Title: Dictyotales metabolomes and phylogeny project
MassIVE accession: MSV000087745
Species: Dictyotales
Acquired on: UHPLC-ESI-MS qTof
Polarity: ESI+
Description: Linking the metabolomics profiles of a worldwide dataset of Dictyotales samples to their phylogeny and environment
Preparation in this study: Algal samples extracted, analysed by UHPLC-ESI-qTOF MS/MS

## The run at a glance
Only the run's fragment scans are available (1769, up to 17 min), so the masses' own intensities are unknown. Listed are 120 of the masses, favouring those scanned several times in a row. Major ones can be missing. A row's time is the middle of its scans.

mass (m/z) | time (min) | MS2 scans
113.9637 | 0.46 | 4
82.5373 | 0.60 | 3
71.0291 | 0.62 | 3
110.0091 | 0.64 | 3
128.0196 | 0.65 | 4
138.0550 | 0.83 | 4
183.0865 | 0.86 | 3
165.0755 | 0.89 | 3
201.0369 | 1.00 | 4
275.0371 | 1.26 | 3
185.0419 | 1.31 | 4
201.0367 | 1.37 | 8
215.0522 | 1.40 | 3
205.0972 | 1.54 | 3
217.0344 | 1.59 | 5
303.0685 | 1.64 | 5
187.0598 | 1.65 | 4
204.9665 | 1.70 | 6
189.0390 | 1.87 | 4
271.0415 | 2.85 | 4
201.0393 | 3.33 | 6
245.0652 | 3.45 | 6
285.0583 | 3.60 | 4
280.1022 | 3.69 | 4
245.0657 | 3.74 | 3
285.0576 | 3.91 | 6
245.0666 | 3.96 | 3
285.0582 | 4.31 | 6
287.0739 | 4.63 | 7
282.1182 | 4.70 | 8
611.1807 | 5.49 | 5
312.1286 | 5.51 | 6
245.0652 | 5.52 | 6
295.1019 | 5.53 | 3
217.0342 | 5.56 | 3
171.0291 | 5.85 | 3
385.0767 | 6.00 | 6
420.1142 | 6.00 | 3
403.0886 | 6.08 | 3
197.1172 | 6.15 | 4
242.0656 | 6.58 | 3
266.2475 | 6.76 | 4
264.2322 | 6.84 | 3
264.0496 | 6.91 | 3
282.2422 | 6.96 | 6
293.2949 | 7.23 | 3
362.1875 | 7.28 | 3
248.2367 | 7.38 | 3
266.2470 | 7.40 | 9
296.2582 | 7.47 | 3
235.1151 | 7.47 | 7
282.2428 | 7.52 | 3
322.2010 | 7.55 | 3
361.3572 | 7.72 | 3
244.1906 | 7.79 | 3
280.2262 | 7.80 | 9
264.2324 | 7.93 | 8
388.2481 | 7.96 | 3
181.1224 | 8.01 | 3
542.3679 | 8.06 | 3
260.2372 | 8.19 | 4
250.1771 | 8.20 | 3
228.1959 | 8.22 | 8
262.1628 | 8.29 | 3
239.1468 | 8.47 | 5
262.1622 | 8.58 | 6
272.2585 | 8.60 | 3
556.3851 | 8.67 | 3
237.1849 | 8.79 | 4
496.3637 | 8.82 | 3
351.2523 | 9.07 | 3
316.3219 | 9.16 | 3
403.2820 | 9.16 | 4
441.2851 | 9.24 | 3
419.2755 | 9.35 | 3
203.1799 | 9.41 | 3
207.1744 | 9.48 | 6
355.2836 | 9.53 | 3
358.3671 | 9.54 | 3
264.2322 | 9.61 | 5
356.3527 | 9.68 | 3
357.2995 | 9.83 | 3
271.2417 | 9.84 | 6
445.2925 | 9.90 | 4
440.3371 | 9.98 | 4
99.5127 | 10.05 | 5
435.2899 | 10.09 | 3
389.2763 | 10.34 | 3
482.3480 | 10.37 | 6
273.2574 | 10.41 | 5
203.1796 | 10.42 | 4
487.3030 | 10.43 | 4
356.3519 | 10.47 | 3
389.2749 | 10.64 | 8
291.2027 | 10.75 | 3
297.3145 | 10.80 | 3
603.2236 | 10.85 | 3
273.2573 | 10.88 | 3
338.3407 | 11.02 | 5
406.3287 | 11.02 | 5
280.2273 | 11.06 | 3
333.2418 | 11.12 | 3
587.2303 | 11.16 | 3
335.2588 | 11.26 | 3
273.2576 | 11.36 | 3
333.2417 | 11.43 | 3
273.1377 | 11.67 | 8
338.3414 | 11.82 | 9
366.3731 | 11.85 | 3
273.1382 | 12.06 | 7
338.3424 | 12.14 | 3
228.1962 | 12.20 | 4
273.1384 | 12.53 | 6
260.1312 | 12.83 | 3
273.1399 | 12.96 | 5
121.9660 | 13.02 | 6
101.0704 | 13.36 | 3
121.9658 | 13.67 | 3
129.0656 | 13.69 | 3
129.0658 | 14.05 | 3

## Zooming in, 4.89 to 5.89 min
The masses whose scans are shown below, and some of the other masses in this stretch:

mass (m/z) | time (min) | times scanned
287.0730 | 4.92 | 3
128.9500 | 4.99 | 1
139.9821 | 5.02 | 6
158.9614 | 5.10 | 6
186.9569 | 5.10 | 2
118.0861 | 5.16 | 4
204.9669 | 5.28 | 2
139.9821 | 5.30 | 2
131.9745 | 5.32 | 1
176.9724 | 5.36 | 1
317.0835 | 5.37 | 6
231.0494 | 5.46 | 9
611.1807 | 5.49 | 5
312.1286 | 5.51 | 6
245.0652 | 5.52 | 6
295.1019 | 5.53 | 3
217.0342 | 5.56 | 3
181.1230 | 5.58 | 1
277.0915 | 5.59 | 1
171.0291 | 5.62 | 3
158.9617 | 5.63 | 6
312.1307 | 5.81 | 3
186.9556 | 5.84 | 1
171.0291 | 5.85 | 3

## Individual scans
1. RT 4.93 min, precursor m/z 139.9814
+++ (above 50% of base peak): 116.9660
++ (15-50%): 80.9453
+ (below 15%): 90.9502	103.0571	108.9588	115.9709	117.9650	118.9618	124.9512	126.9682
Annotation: Reads as inorganic or metal-containing ion.

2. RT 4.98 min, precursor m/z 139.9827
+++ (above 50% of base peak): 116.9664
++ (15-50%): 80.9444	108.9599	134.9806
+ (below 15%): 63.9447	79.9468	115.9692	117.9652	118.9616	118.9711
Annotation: Reads as inorganic or metal-containing ion.

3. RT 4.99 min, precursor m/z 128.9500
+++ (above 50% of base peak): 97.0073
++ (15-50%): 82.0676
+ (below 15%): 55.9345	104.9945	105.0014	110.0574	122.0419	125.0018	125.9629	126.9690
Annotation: Tentative composition C2H3Cl2O2+. Much of the strong signal is not assigned to this ion.

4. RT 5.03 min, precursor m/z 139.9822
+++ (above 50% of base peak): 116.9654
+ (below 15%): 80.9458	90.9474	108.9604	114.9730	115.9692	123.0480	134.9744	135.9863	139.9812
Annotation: Reads as inorganic or metal-containing ion.

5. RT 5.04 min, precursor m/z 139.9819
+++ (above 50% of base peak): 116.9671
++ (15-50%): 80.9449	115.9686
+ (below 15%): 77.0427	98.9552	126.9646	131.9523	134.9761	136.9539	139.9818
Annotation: Reads as inorganic or metal-containing ion.

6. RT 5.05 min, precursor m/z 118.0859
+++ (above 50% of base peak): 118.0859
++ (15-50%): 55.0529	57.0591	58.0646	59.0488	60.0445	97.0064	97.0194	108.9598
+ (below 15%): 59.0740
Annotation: Ion formula C5H12NO2+; adduct and structure open.

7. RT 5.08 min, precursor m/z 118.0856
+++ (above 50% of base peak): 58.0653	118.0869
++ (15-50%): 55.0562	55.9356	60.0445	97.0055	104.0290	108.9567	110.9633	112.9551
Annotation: Tentative composition C5H12NO2+.

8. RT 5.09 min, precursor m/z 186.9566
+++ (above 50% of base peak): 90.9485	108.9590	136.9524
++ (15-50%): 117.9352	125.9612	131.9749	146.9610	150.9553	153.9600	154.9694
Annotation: Reads as inorganic or metal-containing ion.

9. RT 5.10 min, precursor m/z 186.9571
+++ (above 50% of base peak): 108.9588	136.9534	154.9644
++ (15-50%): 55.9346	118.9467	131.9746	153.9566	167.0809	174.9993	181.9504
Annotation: Reads as inorganic or metal-containing ion.

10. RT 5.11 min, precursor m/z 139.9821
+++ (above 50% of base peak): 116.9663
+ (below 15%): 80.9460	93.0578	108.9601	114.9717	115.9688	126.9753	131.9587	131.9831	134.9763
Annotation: Reads as inorganic or metal-containing ion.

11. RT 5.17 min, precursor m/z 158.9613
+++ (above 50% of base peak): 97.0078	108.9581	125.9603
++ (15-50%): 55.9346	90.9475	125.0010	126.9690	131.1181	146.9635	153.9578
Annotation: Reads as salt cluster ion.

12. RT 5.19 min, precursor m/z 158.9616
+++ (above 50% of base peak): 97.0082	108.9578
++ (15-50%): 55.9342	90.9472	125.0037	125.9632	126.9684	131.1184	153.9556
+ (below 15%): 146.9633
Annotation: Reads as salt cluster ion.

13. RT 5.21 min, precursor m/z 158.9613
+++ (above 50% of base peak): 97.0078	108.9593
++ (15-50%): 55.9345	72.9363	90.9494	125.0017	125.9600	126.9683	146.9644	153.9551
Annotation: Reads as inorganic or metal-containing ion.

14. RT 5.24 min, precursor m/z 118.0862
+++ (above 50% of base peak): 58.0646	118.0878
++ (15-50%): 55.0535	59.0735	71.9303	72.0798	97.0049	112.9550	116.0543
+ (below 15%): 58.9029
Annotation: Losses from the precursor: CH2O2 to 72.0798, C2H4O2 to 58.0646. Low-mass fragments fit 72.0798 C4H10N+, 58.0646 C3H8N+, 55.0535 C4H7+. Ranked ion formulas (unconfirmed): C5H12NO2+ 0.38. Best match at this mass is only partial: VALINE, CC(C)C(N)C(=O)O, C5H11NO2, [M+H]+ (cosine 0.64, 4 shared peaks).

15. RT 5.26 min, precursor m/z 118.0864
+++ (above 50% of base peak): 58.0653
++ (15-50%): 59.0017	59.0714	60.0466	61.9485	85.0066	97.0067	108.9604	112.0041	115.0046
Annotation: Losses from the precursor: C2H4O2 to 58.0653. Low-mass fragments fit 58.0653 C3H8N+. No formula scored well. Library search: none.

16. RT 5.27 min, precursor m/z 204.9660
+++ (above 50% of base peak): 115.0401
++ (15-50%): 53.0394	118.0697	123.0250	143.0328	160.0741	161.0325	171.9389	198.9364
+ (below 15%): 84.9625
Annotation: No formula scored well. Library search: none.

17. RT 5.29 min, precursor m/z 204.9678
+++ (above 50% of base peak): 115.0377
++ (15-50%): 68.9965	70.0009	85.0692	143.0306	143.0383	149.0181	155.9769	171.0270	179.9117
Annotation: No formula scored well. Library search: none.

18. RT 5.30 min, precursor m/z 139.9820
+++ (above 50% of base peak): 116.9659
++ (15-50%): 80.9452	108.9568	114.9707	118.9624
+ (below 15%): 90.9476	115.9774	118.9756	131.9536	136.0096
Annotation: Reads as inorganic or metal-containing ion.

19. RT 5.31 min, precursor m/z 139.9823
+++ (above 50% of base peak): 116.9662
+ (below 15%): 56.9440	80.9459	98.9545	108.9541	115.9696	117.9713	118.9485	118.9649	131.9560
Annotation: Reads as inorganic or metal-containing ion.

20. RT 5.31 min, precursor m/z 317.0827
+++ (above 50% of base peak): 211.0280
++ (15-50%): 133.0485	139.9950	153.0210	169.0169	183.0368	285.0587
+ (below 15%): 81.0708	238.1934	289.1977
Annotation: No formula scored well. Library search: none.

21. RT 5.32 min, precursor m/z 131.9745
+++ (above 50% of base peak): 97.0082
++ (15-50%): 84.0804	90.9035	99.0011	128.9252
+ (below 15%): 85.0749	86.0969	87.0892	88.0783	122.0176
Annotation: No formula scored well. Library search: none.

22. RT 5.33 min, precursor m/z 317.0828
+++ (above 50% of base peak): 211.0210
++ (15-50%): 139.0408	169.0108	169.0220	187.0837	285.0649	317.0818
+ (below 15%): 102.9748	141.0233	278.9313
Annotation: No formula scored well. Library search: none.

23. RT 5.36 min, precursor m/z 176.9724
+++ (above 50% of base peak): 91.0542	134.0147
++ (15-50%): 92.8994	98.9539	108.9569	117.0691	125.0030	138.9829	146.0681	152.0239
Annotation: No formula scored well. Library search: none.

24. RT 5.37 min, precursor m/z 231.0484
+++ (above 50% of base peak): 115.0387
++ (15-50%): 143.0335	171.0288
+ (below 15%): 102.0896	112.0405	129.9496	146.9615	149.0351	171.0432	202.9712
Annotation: Ion C9H11O7+, likely [M+H]+ of C9H10O7; structure open. A better scan would help confirm this.
Annotated peaks: 115.0387 = C5H7O3+; 143.0335 = C6H7O4+ (C3H4O3 lost); 171.0288 = C7H7O5+ (C2H4O2 lost)
Ranked candidates for C9H10O7 [M+H]+: dimethyl (2S)-4-methoxy-5-oxo-2H-furan-2,3-dicarboxylate, COC(=O)C1=C(OC)C(=O)OC1C(=O)OC 11%; something else 89%

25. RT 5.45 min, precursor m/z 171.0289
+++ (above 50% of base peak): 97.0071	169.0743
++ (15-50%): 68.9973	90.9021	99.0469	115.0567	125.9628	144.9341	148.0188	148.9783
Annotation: Ion formula C7H7O5+; adduct and structure open. Possibly formed in the source. Much of the strong signal is not assigned to this ion.

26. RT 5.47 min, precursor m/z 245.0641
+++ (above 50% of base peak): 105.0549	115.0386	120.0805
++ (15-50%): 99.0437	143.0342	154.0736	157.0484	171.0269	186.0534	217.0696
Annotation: Losses from the precursor: CO to 217.0696. Low-mass fragments fit 115.0386 C5H7O3+, 105.0549 C4H9O3+. No formula scored well. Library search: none.

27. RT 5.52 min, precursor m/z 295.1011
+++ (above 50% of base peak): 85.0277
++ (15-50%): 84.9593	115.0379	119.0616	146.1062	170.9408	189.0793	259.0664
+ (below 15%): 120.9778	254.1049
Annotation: Tentative composition C11H19O9+. Another ion of the same compound would help confirm this. Much of the strong signal is not assigned to this ion.

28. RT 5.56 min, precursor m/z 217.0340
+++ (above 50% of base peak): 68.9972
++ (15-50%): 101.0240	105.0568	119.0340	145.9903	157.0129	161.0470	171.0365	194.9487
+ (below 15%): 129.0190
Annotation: Ion C8H9O7+, likely [M+H]+ of C8H8O7; structure open.
Annotated peaks: 68.9972 = C3HO2+; 101.0240 = C4H5O3+; 119.0340 = C4H7O4+ (C4H2O3 lost); 157.0129 = C6H5O5+ (C2H4O2 lost)
Ranked candidates for C8H8O7 [M+H]+: [(3R,4R)-4-acetyloxy-2,5-dioxooxolan-3-yl] acetate, CC(=O)OC1C(=O)OC(=O)C1OC(C)=O 31%; 4-oxopent-1-ene-1,2,3-tricarboxylic acid, CC(=O)C(C(=O)O)C(=CC(=O)O)C(=O)O 5%; 3,4-diacetyl-3,4-dihydroxyoxolane-2,5-dione, CC(=O)C1(O)C(=O)OC(=O)C1(O)C(C)=O 4%; something else 60%

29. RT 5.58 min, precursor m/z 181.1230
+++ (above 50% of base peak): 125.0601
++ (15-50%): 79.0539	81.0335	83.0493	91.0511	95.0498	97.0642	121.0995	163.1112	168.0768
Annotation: Tentative composition C11H17O2+. A better scan would help confirm this.
Annotated peaks: 79.0539 = C6H7+; 81.0335 = C5H5O+; 83.0493 = C5H7O+ (C6H10O lost); 95.0498 = C6H7O+ (C5H10O lost); 97.0642 = C6H9O+ (C5H8O lost); 125.0601 = C7H9O2+ (C4H8 lost); 163.1112 = C11H15O+ (H2O lost)
Ranked candidates for C11H16O2 [M+H]+: Dihydroactinidiolide, CC1(C)CCCC2(C)OC(=O)C=C12 29%; 2,2-dimethyl-5,6,7,8-tetrahydro-3H-chromen-4-one, CC1(C)CC(=O)C2=C(CCCC2)O1 10%; 2-hydroxy-8a-methyl-4,4a,5,6,7,8-hexahydronaphthalen-1-one, CC12CCCCC1CC=C(O)C2=O 3%; something else 58%

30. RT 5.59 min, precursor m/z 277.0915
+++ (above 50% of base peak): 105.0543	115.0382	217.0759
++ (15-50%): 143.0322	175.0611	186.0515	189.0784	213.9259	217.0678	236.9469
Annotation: Tentative composition C11H17O8+. Much of the strong signal is not assigned to this ion.

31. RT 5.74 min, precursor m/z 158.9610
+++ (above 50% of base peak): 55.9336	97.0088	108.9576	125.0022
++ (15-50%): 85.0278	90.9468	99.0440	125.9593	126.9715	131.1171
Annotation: Reads as inorganic or metal-containing ion.

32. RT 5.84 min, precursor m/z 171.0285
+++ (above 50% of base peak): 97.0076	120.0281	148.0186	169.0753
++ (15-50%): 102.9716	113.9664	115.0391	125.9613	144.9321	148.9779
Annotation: Low-mass fragments fit 115.0391 C5H7O3+. No formula scored well. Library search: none.

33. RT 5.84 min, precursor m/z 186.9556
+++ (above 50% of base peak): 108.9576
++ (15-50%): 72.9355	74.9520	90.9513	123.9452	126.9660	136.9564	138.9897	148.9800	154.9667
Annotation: Reads as inorganic or metal-containing ion.

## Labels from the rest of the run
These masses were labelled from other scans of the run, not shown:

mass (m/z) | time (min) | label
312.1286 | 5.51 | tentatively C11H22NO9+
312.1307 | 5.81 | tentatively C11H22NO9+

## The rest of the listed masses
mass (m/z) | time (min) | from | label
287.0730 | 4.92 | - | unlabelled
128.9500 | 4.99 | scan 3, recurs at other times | tentatively C2H3Cl2O2+ (the spectrum may be mixed) (perhaps background, or a peak's tail)
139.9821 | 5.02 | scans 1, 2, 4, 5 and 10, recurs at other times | probably an inorganic or metal-containing ion (perhaps background, or a peak's tail)
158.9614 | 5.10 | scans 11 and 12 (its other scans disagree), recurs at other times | probably a salt cluster ion (perhaps background, or a peak's tail)
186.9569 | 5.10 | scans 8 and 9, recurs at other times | probably an inorganic or metal-containing ion (perhaps background, or a peak's tail)
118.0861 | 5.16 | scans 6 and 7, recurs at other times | probably C5H12NO2+ (perhaps background, or a peak's tail)
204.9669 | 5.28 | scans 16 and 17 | unlabelled
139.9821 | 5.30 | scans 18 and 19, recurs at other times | probably an inorganic or metal-containing ion (perhaps background, or a peak's tail)
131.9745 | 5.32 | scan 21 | unlabelled
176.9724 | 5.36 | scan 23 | unlabelled
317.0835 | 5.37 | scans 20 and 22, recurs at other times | unlabelled (perhaps background, or a peak's tail)
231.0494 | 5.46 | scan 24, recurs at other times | probably C9H10O7 [M+H]+ (perhaps background, or a peak's tail)
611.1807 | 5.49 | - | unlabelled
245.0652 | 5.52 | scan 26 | unlabelled
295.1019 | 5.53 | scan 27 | tentatively C11H19O9+ (the spectrum may be mixed)
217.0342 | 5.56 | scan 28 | probably C8H8O7 [M+H]+
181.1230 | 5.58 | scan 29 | tentatively C11H17O2+
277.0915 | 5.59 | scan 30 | tentatively C11H17O8+ (the spectrum may be mixed)
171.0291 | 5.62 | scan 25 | probably C7H7O5+ (the spectrum may be mixed)
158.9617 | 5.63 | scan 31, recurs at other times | probably an inorganic or metal-containing ion (perhaps background, or a peak's tail)
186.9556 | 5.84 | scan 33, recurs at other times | probably an inorganic or metal-containing ion (perhaps background, or a peak's tail)
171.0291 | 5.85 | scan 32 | unlabelled